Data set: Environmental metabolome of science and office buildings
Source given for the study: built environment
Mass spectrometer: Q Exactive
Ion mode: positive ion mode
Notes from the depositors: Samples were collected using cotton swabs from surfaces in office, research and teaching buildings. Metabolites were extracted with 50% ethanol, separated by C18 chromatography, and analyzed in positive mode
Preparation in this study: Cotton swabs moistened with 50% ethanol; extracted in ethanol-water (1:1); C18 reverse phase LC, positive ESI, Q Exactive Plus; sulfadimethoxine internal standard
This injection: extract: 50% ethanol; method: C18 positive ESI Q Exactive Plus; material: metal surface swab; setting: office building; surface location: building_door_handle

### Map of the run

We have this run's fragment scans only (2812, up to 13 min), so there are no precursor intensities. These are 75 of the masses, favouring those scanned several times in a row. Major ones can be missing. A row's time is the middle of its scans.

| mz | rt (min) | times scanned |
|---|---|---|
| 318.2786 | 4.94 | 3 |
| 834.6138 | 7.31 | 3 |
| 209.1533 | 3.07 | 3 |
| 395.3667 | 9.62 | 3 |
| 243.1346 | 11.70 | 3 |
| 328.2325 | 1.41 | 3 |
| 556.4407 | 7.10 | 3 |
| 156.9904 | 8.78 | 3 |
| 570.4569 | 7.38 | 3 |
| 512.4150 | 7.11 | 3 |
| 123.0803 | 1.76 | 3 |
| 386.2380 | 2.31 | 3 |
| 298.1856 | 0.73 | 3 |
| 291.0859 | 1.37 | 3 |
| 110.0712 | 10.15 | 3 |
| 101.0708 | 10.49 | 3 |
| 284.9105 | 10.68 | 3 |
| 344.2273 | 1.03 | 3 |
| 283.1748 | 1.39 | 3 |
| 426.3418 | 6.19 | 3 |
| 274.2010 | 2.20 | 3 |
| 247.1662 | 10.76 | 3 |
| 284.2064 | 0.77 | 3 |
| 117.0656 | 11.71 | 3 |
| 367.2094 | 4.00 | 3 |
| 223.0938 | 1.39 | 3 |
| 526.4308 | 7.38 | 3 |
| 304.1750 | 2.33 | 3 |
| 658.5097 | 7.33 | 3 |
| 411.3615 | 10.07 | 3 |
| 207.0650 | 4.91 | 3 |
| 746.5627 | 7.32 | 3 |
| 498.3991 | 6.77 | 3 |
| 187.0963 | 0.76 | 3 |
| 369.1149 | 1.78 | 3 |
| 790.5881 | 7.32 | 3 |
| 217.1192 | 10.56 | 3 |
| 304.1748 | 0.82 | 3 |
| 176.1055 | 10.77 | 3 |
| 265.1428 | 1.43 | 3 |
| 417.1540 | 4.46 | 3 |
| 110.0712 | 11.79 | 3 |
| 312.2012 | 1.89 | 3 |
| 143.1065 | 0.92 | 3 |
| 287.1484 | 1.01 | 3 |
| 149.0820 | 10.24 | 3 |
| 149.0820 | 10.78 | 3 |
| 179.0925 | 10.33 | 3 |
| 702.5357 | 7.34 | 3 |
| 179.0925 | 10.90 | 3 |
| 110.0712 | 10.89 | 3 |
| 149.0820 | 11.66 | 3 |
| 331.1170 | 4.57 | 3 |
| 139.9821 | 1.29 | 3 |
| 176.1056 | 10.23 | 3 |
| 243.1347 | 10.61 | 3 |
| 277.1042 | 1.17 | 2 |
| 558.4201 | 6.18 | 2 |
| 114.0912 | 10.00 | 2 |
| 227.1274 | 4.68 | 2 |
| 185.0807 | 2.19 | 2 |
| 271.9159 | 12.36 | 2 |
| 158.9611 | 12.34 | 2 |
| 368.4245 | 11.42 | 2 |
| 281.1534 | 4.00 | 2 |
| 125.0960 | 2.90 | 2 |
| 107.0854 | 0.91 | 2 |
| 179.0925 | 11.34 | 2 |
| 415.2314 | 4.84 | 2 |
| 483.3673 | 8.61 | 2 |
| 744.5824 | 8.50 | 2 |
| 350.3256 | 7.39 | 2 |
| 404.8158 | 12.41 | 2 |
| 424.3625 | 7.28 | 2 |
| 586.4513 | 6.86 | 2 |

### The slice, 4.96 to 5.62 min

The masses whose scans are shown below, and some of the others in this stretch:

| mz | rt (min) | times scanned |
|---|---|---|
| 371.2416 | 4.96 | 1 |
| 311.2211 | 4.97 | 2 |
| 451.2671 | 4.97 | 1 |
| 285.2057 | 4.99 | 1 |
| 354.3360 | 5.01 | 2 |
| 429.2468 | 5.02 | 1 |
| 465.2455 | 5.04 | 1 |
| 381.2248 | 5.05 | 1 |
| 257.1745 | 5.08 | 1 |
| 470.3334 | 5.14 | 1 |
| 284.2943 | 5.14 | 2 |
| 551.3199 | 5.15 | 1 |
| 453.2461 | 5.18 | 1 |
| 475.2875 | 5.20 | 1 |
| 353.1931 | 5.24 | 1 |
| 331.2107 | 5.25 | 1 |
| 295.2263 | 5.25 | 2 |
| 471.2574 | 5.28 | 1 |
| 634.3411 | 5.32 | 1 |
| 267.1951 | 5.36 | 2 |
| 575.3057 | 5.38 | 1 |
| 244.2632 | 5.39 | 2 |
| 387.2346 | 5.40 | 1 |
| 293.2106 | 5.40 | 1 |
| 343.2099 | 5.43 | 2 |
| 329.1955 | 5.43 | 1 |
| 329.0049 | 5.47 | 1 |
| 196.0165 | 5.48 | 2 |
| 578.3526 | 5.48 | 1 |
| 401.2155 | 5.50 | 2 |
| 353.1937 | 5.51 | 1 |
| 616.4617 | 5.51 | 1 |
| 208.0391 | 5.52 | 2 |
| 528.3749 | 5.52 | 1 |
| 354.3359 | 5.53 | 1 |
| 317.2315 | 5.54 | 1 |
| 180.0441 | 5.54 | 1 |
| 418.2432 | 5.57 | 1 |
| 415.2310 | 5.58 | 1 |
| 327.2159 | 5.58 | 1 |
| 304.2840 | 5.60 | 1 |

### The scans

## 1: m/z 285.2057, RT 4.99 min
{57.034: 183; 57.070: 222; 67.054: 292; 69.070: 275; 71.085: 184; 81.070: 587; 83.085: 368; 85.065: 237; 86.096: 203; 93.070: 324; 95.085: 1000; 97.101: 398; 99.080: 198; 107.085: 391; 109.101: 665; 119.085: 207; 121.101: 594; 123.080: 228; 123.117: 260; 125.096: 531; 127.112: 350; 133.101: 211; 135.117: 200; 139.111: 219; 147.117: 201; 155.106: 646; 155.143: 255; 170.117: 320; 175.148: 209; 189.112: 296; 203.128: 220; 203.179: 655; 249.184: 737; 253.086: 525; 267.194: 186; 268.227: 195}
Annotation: Mass differences fit 2 H2O to 249.184. Fragments with one fitting formula: 155.143 C10H19O+, 155.106 C9H15O2+, 139.111 C9H15O+, 135.117 C10H15+, 127.112 C8H15O+, 125.096 C8H13O+, 123.117 C9H15+, 123.080 C8H11O+, 121.101 C9H13+, 109.101 C8H13+, 107.085 C8H11+, 99.080 C6H11O+, 97.101 C7H13+, 95.085 C7H11+, 93.070 C7H9+, 86.096 C5H12N+, 85.065 C5H9O+, 83.085 C6H11+, 81.070 C6H9+, 71.085 C5H11+, 69.070 C5H9+, 67.054 C5H7+, 57.070 C4H9+, 57.034 C3H5O+. Possible markers: 86.096 (leucine or isoleucine immonium).

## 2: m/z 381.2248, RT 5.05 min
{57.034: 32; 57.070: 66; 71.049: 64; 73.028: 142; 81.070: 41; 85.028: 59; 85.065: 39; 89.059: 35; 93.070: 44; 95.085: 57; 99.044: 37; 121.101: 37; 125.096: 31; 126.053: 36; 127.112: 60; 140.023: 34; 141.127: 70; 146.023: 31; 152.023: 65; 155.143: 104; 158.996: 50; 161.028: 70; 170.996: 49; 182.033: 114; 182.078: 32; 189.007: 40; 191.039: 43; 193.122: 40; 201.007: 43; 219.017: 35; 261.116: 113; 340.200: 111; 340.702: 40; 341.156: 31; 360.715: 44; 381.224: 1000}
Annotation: Fragments with one fitting formula: 155.143 C10H19O+, 141.127 C9H17O+, 127.112 C8H15O+, 125.096 C8H13O+, 121.101 C9H13+, 99.044 C5H7O2+, 95.085 C7H11+, 93.070 C7H9+, 89.059 C4H9O2+, 85.065 C5H9O+, 85.028 C4H5O2+, 81.070 C6H9+, 73.028 C3H5O2+, 71.049 C4H7O+, 57.070 C4H9+, 57.034 C3H5O+. Possible markers: 89.059 (polyethylene glycol unit).

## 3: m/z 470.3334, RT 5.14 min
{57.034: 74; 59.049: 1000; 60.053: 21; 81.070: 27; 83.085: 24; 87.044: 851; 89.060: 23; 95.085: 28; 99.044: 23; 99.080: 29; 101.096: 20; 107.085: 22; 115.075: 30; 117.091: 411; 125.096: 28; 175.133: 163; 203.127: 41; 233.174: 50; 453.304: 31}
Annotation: Tentative composition C22H48NO9+.
Annotated peaks:
  57.034 C3H5O+
  59.049 C3H7O+
  87.044 C4H7O2+
  117.091 C6H13O2+
  175.133 C9H19O3+
  203.127 C10H19O4+
  233.174 C12H25O4+

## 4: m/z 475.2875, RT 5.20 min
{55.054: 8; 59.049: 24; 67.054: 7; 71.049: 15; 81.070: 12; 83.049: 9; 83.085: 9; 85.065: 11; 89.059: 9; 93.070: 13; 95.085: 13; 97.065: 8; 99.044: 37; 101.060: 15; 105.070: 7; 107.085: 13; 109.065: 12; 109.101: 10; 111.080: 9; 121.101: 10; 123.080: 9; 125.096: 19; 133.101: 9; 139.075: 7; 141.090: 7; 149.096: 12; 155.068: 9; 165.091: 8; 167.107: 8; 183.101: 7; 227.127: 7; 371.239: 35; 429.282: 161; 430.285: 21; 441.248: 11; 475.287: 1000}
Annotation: Tentative composition C22H44NaO9+. Another ion of the same compound would help confirm this.
Annotated peaks:
  55.054 C4H7+
  59.049 C3H7O+
  67.054 C5H7+
  71.049 C4H7O+
  81.070 C6H9+
  83.049 C5H7O+
  83.085 C6H11+
  85.065 C5H9O+
  89.059 C4H9O2+
  93.070 C7H9+
  95.085 C7H11+
  97.065 C6H9O+
  99.044 C5H7O2+
  101.060 C5H9O2+
  105.070 C8H9+
  107.085 C8H11+
  109.065 C7H9O+
  109.101 C8H13+
  111.080 C7H11O+
  121.101 C9H13+
  123.080 C8H11O+
  125.096 C8H13O+
  133.101 C10H13+
  139.075 C8H11O2+
  141.090 C8H13O2+
  149.096 C10H13O+
  155.068 C6H12NaO3+
  165.091 C10H13O2+
  167.107 C10H15O2+
  183.101 C10H15O3+
  227.127 C12H19O4+
  371.239 C18H36NaO6+
  429.282 C21H42NaO7+
  475.287 C22H44NaO9+ precursor

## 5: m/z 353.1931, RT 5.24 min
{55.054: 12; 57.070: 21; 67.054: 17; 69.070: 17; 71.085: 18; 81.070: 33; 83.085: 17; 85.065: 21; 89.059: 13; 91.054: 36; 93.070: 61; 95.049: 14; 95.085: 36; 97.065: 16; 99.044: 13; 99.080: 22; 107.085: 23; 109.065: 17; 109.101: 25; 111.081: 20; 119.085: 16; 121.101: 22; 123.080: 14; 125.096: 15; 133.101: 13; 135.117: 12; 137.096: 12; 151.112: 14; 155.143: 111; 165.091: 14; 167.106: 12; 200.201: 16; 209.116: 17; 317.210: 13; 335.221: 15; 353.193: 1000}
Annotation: Tentative composition C17H30NaO6+. Another ion of the same compound would help confirm this.
Annotated peaks:
  55.054 C4H7+
  57.070 C4H9+
  67.054 C5H7+
  69.070 C5H9+
  71.085 C5H11+
  81.070 C6H9+
  83.085 C6H11+
  85.065 C5H9O+
  89.059 C4H9O2+
  91.054 C7H7+
  93.070 C7H9+
  95.049 C6H7O+
  95.085 C7H11+
  97.065 C6H9O+
  99.044 C5H7O2+
  99.080 C6H11O+
  107.085 C8H11+
  109.065 C7H9O+
  109.101 C8H13+
  111.081 C7H11O+
  119.085 C9H11+
  121.101 C9H13+
  123.080 C8H11O+
  125.096 C8H13O+
  133.101 C10H13+
  135.117 C10H15+
  137.096 C9H13O+
  151.112 C10H15O+
  155.143 C10H19O+
  165.091 C10H13O2+
  167.106 C10H15O2+
  209.116 C12H17O3+
  353.193 C17H30NaO6+ precursor

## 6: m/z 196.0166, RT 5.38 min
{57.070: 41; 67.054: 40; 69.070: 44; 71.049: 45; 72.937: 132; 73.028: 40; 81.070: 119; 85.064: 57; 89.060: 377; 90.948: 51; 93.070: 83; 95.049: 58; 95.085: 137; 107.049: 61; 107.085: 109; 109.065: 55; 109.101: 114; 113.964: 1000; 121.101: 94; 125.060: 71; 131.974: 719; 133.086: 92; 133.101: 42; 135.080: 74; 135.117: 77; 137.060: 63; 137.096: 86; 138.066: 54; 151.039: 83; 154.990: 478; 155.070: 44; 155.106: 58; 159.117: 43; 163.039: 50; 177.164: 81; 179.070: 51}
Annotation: Probably not a sample metabolite as such: iron adduct ion, FeC6H10N3O+.

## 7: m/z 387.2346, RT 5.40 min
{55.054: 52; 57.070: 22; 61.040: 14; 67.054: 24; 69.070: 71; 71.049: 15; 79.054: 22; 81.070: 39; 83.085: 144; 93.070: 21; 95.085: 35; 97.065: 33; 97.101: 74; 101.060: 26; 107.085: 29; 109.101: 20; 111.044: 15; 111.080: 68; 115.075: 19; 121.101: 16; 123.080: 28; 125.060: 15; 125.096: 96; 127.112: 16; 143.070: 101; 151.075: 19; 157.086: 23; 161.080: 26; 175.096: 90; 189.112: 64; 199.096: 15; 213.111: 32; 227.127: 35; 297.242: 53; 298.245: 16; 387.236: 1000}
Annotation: Tentative composition C20H35O7+.
Annotated peaks:
  55.054 C4H7+
  57.070 C4H9+
  67.054 C5H7+
  69.070 C5H9+
  71.049 C4H7O+
  79.054 C6H7+
  81.070 C6H9+
  83.085 C6H11+
  93.070 C7H9+
  95.085 C7H11+
  97.065 C6H9O+
  97.101 C7H13+
  101.060 C5H9O2+
  107.085 C8H11+
  109.101 C8H13+
  111.044 C6H7O2+
  111.080 C7H11O+
  115.075 C6H11O2+
  121.101 C9H13+
  123.080 C8H11O+
  125.060 C7H9O2+
  125.096 C8H13O+
  127.112 C8H15O+
  143.070 C7H11O3+
  151.075 C9H11O2+
  157.086 C8H13O3+
  161.080 C7H13O4+
  175.096 C8H15O4+
  189.112 C9H17O4+
  199.096 C10H15O4+
  213.111 C11H17O4+
  227.127 C12H19O4+
  297.242 C18H33O3+
  387.236 C20H35O7+ precursor

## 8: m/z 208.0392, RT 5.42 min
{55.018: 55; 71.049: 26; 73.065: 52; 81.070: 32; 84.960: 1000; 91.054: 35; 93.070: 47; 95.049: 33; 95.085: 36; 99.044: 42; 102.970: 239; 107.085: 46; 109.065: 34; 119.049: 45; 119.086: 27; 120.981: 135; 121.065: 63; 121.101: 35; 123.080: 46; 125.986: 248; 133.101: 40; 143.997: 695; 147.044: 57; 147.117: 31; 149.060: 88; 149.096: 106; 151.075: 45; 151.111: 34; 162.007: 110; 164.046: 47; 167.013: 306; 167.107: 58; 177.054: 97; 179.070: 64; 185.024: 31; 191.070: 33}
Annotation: Probably not a sample metabolite as such: calcium adduct ion, CaC7H10N3O2+. A better scan would help confirm this.

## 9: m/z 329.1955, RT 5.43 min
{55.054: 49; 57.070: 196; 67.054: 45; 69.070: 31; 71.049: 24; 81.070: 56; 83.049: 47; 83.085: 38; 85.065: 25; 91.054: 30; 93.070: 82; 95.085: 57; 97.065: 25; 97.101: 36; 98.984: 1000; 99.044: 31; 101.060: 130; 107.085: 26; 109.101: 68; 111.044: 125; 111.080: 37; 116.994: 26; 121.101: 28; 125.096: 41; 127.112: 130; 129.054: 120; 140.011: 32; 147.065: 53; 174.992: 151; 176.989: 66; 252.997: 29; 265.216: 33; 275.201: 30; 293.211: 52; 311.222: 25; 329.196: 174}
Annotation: The ion is C17H29O6+. A better scan would help confirm this. Some main peaks are unassigned, so the spectrum may be mixed.

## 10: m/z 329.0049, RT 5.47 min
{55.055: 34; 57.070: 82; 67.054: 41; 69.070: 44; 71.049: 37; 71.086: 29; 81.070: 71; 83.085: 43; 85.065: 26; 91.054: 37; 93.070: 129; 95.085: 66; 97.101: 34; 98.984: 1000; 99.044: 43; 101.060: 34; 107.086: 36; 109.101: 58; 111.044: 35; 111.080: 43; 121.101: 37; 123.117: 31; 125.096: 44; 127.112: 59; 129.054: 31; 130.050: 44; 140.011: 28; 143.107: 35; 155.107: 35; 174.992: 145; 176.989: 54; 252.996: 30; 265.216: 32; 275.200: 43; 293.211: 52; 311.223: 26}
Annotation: Fragments with one fitting formula: 127.112 C8H15O+, 109.101 C8H13+, 95.085 C7H11+, 93.070 C7H9+, 81.070 C6H9+, 57.070 C4H9+.

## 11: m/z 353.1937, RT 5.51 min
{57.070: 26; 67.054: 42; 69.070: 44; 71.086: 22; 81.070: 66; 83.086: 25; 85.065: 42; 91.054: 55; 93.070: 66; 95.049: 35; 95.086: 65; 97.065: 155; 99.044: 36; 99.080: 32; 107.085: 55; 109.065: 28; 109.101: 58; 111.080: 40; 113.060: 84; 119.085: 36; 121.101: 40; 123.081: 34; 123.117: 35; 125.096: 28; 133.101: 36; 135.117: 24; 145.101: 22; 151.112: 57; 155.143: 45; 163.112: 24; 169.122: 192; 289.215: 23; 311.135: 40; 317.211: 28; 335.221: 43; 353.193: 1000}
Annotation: Tentative composition C17H30NaO6+.
Annotated peaks:
  57.070 C4H9+
  67.054 C5H7+
  69.070 C5H9+
  71.086 C5H11+
  81.070 C6H9+
  83.086 C6H11+
  85.065 C5H9O+
  91.054 C7H7+
  93.070 C7H9+
  95.049 C6H7O+
  95.086 C7H11+
  97.065 C6H9O+
  99.044 C5H7O2+
  99.080 C6H11O+
  107.085 C8H11+
  109.065 C7H9O+
  109.101 C8H13+
  111.080 C7H11O+
  113.060 C6H9O2+
  119.085 C9H11+
  121.101 C9H13+
  123.081 C8H11O+
  123.117 C9H15+
  125.096 C8H13O+
  133.101 C10H13+
  135.117 C10H15+
  145.101 C11H13+
  151.112 C10H15O+
  155.143 C10H19O+
  163.112 C11H15O+
  169.122 C10H17O2+
  353.193 C17H30NaO6+ precursor

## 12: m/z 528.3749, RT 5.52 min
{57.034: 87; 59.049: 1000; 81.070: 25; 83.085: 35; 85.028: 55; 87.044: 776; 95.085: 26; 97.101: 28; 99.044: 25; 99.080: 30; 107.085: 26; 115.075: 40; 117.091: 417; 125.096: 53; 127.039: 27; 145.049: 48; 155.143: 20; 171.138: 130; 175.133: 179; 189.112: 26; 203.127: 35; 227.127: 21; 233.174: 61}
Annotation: C25H54NO10+; most likely C25H50O10 as [M+NH4]+. No structure assigned.
Annotated peaks:
  57.034 C3H5O+
  59.049 C3H7O+
  85.028 C4H5O2+
  87.044 C4H7O2+
  115.075 C6H11O2+
  117.091 C6H13O2+
  125.096 C8H13O+
  145.049 C6H9O4+
  171.138 C10H19O2+
  175.133 C9H19O3+
  233.174 C12H25O4+

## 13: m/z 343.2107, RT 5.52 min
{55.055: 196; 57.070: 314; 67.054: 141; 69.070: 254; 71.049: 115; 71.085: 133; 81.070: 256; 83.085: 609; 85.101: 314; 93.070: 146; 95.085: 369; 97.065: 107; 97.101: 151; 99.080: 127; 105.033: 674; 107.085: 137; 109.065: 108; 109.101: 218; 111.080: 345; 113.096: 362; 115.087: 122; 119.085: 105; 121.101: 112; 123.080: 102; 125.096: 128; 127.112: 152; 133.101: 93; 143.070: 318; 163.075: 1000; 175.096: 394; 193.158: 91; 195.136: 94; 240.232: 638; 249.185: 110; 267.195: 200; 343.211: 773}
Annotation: C18H31O6+; most likely C18H30O6 as [M+H]+. No structure assigned. A better scan would help confirm this.
Annotated peaks:
  55.055 C4H7+
  57.070 C4H9+
  67.054 C5H7+
  69.070 C5H9+
  71.049 C4H7O+
  71.085 C5H11+
  81.070 C6H9+
  83.085 C6H11+
  85.101 C6H13+
  93.070 C7H9+
  95.085 C7H11+
  97.065 C6H9O+
  97.101 C7H13+
  99.080 C6H11O+
  105.033 C7H5O+
  107.085 C8H11+
  109.065 C7H9O+
  109.101 C8H13+
  111.080 C7H11O+
  113.096 C7H13O+
  119.085 C9H11+
  121.101 C9H13+
  123.080 C8H11O+
  125.096 C8H13O+
  127.112 C8H15O+
  133.101 C10H13+
  143.070 C7H11O3+
  163.075 C10H11O2+
  175.096 C8H15O4+
  193.158 C13H21O+
  249.185 C16H25O2+
  267.195 C16H27O3+
  343.211 C18H31O6+ precursor

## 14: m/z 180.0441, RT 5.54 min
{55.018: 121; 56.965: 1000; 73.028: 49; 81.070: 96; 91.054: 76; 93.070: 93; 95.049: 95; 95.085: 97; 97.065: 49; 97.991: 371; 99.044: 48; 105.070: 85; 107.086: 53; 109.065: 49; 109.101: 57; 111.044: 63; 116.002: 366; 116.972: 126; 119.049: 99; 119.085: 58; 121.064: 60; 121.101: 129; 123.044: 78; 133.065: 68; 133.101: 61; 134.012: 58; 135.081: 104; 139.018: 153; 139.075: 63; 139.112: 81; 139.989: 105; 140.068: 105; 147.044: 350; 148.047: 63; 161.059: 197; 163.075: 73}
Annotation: Fragments with one fitting formula: 105.070 C8H9+, 55.018 C3H3O+.

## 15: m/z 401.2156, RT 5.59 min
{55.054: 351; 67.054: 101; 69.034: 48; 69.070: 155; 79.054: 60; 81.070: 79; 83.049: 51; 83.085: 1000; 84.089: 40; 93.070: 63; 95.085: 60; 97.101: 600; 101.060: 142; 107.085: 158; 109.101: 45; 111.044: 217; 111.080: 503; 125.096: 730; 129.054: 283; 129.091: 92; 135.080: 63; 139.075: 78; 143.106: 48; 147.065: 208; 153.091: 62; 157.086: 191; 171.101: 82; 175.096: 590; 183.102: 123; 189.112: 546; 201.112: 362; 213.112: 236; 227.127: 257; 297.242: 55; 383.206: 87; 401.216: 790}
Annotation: Tentative composition C20H33O8+.
Annotated peaks:
  55.054 C4H7+
  67.054 C5H7+
  69.034 C4H5O+
  69.070 C5H9+
  79.054 C6H7+
  81.070 C6H9+
  83.049 C5H7O+
  83.085 C6H11+
  93.070 C7H9+
  95.085 C7H11+
  97.101 C7H13+
  101.060 C5H9O2+
  107.085 C8H11+
  109.101 C8H13+
  111.044 C6H7O2+
  111.080 C7H11O+
  125.096 C8H13O+
  129.054 C6H9O3+
  129.091 C7H13O2+
  135.080 C9H11O+
  139.075 C8H11O2+
  143.106 C8H15O2+
  147.065 C6H11O4+
  153.091 C9H13O2+
  157.086 C8H13O3+
  171.101 C9H15O3+
  175.096 C8H15O4+
  183.102 C10H15O3+
  189.112 C9H17O4+
  201.112 C10H17O4+
  213.112 C11H17O4+
  227.127 C12H19O4+
  383.206 C20H31O7+
  401.216 C20H33O8+ precursor

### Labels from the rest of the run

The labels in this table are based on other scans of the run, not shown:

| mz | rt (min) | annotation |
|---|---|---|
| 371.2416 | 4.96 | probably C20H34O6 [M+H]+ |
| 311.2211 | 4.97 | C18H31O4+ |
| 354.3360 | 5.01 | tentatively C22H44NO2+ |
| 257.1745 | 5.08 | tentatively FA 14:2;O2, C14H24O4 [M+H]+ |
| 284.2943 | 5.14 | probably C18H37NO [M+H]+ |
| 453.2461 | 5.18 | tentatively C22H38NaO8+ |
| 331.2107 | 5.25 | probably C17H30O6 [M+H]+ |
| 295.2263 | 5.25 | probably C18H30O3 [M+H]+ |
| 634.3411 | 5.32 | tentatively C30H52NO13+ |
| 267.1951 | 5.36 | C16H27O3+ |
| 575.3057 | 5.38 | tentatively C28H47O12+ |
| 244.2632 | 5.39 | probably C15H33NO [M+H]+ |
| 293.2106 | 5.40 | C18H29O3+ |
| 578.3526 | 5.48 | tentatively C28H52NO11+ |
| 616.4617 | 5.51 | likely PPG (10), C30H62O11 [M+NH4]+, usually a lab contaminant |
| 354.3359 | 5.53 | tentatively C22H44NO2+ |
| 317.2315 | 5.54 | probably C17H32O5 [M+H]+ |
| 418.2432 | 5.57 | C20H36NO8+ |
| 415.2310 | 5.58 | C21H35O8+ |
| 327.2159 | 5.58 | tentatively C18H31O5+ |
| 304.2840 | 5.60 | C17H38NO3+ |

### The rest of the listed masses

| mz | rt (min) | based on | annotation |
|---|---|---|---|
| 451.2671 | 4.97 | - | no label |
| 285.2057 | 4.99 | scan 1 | no label |
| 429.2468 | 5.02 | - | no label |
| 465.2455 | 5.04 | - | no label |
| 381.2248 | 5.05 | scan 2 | no label |
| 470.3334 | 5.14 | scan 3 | tentatively C22H48NO9+ |
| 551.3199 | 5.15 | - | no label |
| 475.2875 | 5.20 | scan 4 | tentatively C22H44NaO9+ |
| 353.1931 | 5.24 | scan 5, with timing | probably [M+Na]+ of the molecule that gives 331.2107 (C17H30O6) |
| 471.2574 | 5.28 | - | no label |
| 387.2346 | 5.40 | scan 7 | tentatively C20H35O7+ |
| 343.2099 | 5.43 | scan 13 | probably C18H30O6 [M+H]+ |
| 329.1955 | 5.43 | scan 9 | probably C17H29O6+ (the spectrum may be mixed) |
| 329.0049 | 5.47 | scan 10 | no label |
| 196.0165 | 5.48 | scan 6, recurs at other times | probably an iron adduct ion (perhaps background, or a peak's tail) |
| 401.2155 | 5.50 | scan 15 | tentatively C20H33O8+ |
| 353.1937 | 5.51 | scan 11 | tentatively C17H30NaO6+ |
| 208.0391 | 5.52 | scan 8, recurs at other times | probably a calcium adduct ion (perhaps background, or a peak's tail) |
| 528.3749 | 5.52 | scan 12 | probably C25H50O10 [M+NH4]+ |
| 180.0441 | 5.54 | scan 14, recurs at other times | no label (perhaps background, or a peak's tail) |

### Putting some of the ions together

- At 5.25 min, 2 masses probably come from one molecule, C17H30O6: 331.2107 [M+H]+ and 353.1931 [M+Na]+.